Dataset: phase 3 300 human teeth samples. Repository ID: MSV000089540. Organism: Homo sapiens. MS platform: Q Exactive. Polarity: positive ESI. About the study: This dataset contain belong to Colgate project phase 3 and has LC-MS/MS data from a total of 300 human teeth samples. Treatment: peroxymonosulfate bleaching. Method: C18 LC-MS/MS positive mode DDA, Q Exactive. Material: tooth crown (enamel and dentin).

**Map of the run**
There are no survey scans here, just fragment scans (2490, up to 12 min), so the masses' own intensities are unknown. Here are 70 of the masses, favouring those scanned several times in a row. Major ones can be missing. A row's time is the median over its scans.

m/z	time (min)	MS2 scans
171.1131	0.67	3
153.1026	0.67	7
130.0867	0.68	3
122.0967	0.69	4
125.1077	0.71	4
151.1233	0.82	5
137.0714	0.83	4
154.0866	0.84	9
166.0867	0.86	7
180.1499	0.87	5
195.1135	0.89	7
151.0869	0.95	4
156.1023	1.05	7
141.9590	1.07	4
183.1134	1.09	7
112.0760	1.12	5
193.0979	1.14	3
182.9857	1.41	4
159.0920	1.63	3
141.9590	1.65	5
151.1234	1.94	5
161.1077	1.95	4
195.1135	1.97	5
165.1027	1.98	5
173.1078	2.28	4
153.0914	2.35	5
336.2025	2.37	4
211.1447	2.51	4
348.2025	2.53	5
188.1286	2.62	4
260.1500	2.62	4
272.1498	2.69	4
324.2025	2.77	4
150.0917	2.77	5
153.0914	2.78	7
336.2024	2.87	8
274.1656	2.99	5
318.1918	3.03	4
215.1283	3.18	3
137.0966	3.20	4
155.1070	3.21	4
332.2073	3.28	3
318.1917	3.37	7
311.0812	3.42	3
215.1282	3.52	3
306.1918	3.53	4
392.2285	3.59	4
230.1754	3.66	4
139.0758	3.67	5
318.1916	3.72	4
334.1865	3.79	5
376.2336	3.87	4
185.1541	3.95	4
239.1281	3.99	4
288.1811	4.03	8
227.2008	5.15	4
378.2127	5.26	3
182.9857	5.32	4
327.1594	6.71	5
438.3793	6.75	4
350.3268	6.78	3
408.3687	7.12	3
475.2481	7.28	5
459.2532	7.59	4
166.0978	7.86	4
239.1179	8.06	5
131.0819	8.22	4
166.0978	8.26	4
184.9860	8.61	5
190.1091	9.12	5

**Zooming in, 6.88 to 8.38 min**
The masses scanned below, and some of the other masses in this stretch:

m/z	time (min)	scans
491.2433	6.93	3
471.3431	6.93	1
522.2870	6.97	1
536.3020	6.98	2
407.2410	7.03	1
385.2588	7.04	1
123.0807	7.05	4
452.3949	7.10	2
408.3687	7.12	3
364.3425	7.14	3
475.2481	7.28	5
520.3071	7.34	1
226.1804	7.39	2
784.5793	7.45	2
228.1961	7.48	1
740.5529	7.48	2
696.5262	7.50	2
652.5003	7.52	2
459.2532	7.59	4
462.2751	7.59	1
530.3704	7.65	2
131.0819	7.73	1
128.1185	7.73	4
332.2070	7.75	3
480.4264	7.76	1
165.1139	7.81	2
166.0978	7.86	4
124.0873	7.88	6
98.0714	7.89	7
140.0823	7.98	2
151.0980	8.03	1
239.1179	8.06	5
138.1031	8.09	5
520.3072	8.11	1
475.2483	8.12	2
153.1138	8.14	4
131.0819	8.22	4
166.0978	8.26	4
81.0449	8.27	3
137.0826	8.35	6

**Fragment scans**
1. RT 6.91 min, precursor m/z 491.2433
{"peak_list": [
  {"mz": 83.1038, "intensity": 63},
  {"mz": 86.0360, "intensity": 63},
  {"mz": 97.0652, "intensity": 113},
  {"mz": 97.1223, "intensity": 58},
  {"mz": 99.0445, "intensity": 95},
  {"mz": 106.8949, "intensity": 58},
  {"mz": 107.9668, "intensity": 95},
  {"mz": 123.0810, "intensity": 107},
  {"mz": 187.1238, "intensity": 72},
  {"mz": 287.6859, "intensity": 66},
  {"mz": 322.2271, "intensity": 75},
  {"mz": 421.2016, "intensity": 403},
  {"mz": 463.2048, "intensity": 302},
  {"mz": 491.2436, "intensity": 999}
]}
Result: Small ions: 99.0445 C5H7O2+, 97.0652 C6H9O+.

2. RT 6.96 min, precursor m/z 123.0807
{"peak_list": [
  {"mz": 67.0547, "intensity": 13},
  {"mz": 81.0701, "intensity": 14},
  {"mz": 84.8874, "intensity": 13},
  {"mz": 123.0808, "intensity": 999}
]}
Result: C8H11O+; most likely C8H10O as [M+H]+. No structure assigned.
Fragment ions: 67.0547: C5H7+; 81.0701: C6H9+

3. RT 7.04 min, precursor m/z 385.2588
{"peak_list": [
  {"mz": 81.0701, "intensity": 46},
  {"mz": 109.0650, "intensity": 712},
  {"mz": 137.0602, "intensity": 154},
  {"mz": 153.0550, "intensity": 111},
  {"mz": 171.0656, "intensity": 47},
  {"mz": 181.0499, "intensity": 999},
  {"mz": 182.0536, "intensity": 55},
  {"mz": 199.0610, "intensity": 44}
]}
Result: C21H37O6+; most likely C21H36O6 as [M+H]+. No structure assigned.
Chance of each structure for C21H36O6 [M+H]+: tributyl cyclohexane-1,2,3-tricarboxylate, CCCCOC(=O)C1CCCC(C(=O)OCCCC)C1C(=O)OCCCC (22%); tributyl cyclohexane-1,2,4-tricarboxylate, CCCCOC(=O)C1CCC(C(=O)OCCCC)C(C(=O)OCCCC)C1 (15%); tris(2-methylpropyl) cyclohexane-1,2,3-tricarboxylate, CC(C)COC(=O)C1CCCC(C(=O)OCC(C)C)C1C(=O)OCC(C)C (9%); tributyl cyclohexane-1,3,5-tricarboxylate, CCCCOC(=O)C1CC(C(=O)OCCCC)CC(C(=O)OCCCC)C1 (6%); tris(2-methylpropyl) cyclohexane-1,2,4-tricarboxylate, CC(C)COC(=O)C1CCC(C(=O)OCC(C)C)C(C(=O)OCC(C)C)C1 (6%); not listed (42%)
Fragment ions: 81.0701: C6H9+; 109.0650: C7H9O+; 137.0602: C8H9O2+; 153.0550: C8H9O3+; 171.0656: C8H11O4+; 181.0499: C9H9O4+; 199.0610: C9H11O5+

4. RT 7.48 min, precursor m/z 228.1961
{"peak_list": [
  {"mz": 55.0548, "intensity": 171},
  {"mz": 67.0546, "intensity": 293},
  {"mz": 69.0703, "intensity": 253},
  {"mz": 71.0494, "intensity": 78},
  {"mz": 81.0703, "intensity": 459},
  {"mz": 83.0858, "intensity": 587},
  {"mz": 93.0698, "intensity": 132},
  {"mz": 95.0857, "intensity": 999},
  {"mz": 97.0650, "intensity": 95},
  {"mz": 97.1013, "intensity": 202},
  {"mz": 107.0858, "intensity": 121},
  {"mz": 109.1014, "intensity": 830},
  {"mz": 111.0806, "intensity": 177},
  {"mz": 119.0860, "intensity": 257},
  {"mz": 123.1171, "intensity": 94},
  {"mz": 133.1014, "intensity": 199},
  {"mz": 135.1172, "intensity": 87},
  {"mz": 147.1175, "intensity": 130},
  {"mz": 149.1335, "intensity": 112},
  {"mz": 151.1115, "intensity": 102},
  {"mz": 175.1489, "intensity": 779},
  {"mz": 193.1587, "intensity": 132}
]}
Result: Ion formula C13H26NO2+; adduct and structure open. Class: Fatty Acyls.
Fragment ions: 55.0548: C4H7+; 67.0546: C5H7+; 69.0703: C5H9+; 71.0494: C4H7O+; 81.0703: C6H9+; 83.0858: C6H11+; 93.0698: C7H9+; 95.0857: C7H11+; 97.0650: C6H9O+; 97.1013: C7H13+; 107.0858: C8H11+; 109.1014: C8H13+; 111.0806: C7H11O+; 119.0860: C9H11+; 123.1171: C9H15+; 133.1014: C10H13+; 135.1172: C10H15+; 147.1175: C11H15+; 149.1335: C11H17+; 151.1115: C10H15O+; 175.1489: C13H19+; 193.1587: C13H21O+

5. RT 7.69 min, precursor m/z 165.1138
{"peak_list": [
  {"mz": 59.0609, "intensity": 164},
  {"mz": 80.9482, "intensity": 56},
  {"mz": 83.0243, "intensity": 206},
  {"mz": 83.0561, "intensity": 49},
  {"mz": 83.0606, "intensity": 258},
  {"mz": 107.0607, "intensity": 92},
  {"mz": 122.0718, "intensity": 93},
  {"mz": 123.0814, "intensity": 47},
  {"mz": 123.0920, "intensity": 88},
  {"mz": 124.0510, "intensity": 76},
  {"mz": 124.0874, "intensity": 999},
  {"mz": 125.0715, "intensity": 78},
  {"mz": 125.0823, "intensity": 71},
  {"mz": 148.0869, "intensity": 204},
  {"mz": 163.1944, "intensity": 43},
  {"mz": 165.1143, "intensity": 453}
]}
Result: Ion formula C8H13N4+; adduct and structure open.
Fragment ions: 59.0609: C2H7N2+; 83.0606: C4H7N2+; 107.0607: C6H7N2+; 122.0718: C6H8N3+; 124.0874: C6H10N3+; 125.0823: C5H9N4+; 148.0869: C8H10N3+; 165.1143: C8H13N4+ precursor

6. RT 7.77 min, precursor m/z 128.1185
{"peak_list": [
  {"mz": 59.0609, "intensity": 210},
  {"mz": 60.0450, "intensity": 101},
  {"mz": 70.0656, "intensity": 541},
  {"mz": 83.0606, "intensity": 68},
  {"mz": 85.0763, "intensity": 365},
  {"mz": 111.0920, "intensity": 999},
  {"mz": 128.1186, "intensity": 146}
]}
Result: Ion formula C6H14N3+; adduct and structure open.
Chance of each structure for C6H13N3 [M+H]+: 2-(2-methyl-4,5-dihydroimidazol-1-yl)ethanamine, CC1=NCCN1CCN (10%); not listed (90%)
Fragment ions: 59.0609: C2H7N2+; 70.0656: C4H8N+; 83.0606: C4H7N2+; 85.0763: C4H9N2+; 111.0920: C6H11N2+; 128.1186: C6H14N3+ precursor

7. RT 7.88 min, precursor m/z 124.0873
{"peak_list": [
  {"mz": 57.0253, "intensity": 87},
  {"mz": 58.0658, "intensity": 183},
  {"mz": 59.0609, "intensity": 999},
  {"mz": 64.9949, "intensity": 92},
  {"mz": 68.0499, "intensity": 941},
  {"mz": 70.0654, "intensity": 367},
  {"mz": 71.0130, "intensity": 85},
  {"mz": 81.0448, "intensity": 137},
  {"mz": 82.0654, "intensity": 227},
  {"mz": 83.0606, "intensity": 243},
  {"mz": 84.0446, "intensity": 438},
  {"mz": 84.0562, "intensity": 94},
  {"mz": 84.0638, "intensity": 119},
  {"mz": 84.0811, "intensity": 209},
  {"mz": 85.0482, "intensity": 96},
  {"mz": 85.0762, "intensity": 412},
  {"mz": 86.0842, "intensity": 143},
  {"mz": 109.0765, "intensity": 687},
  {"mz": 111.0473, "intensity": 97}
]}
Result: Ion formula C6H10N3+; adduct and structure open.
Fragment ions: 58.0658: C3H8N+; 59.0609: C2H7N2+; 68.0499: C4H6N+; 70.0654: C4H8N+; 81.0448: C4H5N2+; 82.0654: C5H8N+; 83.0606: C4H7N2+; 84.0562: C3H6N3+; 84.0811: C5H10N+; 85.0762: C4H9N2+

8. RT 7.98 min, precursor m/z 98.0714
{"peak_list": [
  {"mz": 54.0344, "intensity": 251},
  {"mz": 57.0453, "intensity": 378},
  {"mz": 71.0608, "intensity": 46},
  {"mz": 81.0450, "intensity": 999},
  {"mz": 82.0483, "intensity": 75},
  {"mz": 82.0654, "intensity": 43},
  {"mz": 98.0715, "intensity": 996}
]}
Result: Ion formula C4H8N3+; adduct and structure open.
Fragment ions: 54.0344: C3H4N+; 57.0453: C2H5N2+; 71.0608: C3H7N2+; 81.0450: C4H5N2+; 98.0715: C4H8N3+ precursor

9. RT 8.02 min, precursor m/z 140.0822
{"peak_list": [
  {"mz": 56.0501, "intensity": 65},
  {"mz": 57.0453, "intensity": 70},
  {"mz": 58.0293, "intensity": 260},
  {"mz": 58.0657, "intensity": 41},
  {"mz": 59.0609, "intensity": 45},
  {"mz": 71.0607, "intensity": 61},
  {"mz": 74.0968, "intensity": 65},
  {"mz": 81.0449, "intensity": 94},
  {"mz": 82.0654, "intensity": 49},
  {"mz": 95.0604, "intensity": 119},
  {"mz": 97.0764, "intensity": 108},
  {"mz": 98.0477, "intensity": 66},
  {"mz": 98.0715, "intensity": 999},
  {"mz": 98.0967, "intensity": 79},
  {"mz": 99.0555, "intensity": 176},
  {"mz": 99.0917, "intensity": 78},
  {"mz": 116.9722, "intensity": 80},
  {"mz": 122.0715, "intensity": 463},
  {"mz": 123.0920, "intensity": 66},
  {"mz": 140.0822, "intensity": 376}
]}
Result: Ion formula C6H10N3O+; adduct and structure open.
Fragment ions: 56.0501: C3H6N+; 57.0453: C2H5N2+; 58.0293: C2H4NO+; 58.0657: C3H8N+; 59.0609: C2H7N2+; 71.0607: C3H7N2+; 81.0449: C4H5N2+; 82.0654: C5H8N+; 95.0604: C5H7N2+; 97.0764: C5H9N2+; 98.0715: C4H8N3+; 99.0555: C4H7N2O+; 122.0715: C6H8N3+; 140.0822: C6H10N3O+ precursor

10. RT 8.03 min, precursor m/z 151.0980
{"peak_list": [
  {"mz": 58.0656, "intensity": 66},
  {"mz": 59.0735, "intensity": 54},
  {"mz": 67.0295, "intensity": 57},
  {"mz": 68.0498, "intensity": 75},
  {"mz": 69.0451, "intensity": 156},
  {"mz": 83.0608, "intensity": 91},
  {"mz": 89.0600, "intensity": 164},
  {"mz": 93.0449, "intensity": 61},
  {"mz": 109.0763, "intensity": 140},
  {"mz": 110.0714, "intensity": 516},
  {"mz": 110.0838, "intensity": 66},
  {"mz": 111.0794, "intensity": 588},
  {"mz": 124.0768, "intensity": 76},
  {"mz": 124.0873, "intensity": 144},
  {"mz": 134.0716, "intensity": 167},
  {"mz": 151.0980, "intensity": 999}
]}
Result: Ion formula C7H11N4+; adduct and structure open.
Fragment ions: 58.0656: C3H8N+; 67.0295: C3H3N2+; 68.0498: C4H6N+; 69.0451: C3H5N2+; 83.0608: C4H7N2+; 93.0449: C5H5N2+; 109.0763: C6H9N2+; 110.0714: C5H8N3+; 124.0873: C6H10N3+; 134.0716: C7H8N3+; 151.0980: C7H11N4+ precursor

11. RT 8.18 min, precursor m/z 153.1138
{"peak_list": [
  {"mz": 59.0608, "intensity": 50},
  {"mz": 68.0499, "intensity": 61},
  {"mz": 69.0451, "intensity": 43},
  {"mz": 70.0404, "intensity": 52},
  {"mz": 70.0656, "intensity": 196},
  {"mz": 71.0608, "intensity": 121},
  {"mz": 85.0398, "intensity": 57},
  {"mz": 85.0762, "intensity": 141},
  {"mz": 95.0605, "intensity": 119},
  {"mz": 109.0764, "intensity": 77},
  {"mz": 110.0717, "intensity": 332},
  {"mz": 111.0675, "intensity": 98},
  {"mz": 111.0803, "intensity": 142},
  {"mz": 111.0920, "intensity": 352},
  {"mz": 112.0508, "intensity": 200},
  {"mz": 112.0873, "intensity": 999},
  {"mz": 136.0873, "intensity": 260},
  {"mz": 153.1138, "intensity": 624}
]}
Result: Ion formula C7H13N4+; adduct and structure open.
Fragment ions: 59.0608: C2H7N2+; 68.0499: C4H6N+; 69.0451: C3H5N2+; 70.0656: C4H8N+; 71.0608: C3H7N2+; 85.0762: C4H9N2+; 95.0605: C5H7N2+; 109.0764: C6H9N2+; 110.0717: C5H8N3+; 111.0675: C4H7N4+; 111.0920: C6H11N2+; 112.0873: C5H10N3+; 136.0873: C7H10N3+; 153.1138: C7H13N4+ precursor

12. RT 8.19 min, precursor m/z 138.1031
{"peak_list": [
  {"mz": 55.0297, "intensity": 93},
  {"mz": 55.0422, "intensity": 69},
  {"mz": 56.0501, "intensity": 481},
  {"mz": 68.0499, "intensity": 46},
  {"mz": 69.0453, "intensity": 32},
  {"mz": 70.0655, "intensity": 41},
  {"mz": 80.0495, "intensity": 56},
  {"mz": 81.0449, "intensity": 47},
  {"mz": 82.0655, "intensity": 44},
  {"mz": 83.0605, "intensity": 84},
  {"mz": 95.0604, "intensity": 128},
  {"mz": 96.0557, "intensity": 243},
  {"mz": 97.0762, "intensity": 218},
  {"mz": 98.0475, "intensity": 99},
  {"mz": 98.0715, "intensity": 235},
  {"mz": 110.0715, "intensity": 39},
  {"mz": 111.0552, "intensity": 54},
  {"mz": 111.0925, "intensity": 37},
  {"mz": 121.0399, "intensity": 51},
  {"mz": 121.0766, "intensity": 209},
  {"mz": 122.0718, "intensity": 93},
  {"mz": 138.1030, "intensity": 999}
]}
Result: Ion formula C7H12N3+; adduct and structure open.
Fragment ions: 55.0297: C2H3N2+; 56.0501: C3H6N+; 68.0499: C4H6N+; 69.0453: C3H5N2+; 70.0655: C4H8N+; 80.0495: C5H6N+; 81.0449: C4H5N2+; 82.0655: C5H8N+; 83.0605: C4H7N2+; 95.0604: C5H7N2+; 96.0557: C4H6N3+; 97.0762: C5H9N2+; 98.0715: C4H8N3+; 110.0715: C5H8N3+; 111.0925: C6H11N2+; 121.0766: C7H9N2+; 122.0718: C6H8N3+; 138.1030: C7H12N3+ precursor

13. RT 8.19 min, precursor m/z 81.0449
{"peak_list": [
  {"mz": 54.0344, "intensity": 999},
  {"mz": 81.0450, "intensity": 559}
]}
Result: Ion formula C4H5N2+; adduct and structure open. Possibly formed in the source.
Fragment ions: 54.0344: C3H4N+; 81.0450: C4H5N2+ precursor

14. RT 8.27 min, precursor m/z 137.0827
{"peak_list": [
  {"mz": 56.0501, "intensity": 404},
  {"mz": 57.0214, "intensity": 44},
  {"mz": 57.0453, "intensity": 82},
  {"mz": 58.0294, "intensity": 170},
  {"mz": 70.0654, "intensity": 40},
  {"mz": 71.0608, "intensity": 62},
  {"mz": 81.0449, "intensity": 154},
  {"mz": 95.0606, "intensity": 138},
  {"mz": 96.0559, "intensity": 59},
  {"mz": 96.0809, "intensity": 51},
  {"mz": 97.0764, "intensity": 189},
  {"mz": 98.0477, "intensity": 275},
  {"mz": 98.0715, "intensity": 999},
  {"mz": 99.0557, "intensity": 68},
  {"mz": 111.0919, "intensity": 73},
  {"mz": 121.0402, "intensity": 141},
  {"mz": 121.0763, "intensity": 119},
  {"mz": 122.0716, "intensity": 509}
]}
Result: Ion formula C6H9N4+; adduct and structure open.
Fragment ions: 56.0501: C3H6N+; 57.0453: C2H5N2+; 70.0654: C4H8N+; 71.0608: C3H7N2+; 81.0449: C4H5N2+; 95.0606: C5H7N2+; 96.0559: C4H6N3+; 97.0764: C5H9N2+; 98.0715: C4H8N3+

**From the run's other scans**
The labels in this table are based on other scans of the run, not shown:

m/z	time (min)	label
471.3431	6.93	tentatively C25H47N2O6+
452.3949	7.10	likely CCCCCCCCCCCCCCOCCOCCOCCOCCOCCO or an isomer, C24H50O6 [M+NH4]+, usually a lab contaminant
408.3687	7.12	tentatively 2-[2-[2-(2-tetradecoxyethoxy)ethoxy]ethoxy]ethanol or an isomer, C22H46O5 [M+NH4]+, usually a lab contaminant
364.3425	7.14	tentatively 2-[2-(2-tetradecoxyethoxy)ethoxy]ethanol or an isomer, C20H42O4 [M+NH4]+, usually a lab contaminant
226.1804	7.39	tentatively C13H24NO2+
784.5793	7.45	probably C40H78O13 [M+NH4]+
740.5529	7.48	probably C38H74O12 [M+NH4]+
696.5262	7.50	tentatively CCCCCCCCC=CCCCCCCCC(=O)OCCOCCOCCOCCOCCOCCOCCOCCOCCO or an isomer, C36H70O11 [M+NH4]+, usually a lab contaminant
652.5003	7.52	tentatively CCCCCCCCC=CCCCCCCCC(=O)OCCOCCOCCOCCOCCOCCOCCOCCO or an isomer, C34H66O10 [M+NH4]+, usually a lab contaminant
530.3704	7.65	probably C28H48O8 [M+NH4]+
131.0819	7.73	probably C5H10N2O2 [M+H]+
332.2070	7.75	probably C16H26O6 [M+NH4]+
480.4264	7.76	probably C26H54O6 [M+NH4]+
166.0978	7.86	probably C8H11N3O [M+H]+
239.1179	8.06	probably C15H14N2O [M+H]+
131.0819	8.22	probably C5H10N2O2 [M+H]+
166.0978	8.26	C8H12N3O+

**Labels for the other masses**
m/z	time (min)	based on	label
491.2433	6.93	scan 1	not assigned
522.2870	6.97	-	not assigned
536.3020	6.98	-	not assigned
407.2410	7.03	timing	probably [M+Na]+ of the molecule that gives 385.2588 (C21H36O6)
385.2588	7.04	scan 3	probably C21H36O6 [M+H]+
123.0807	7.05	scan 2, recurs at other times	probably C8H10O [M+H]+ (perhaps background, or a peak's tail)
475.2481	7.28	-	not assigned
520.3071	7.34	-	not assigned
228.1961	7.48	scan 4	C13H26NO2+
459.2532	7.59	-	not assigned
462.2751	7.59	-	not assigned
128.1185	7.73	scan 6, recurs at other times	C6H14N3+ (perhaps background, or a peak's tail)
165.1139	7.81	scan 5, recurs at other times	C8H13N4+ (perhaps background, or a peak's tail)
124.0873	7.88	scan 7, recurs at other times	C6H10N3+ (perhaps background, or a peak's tail)
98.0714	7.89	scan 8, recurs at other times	C4H8N3+ (perhaps background, or a peak's tail)
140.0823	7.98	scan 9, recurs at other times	C6H10N3O+ (perhaps background, or a peak's tail)
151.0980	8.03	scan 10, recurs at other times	C7H11N4+ (perhaps background, or a peak's tail)
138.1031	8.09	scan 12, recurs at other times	C7H12N3+ (perhaps background, or a peak's tail)
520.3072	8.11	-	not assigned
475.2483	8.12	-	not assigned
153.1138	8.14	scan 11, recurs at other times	C7H13N4+ (perhaps background, or a peak's tail)
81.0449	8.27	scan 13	C4H5N2+
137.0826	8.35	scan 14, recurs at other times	C6H9N4+ (perhaps background, or a peak's tail)

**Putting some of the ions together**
- At 7.04 min, 2 masses probably come from one molecule, C21H36O6: 385.2588 [M+H]+ and 407.2410 [M+Na]+.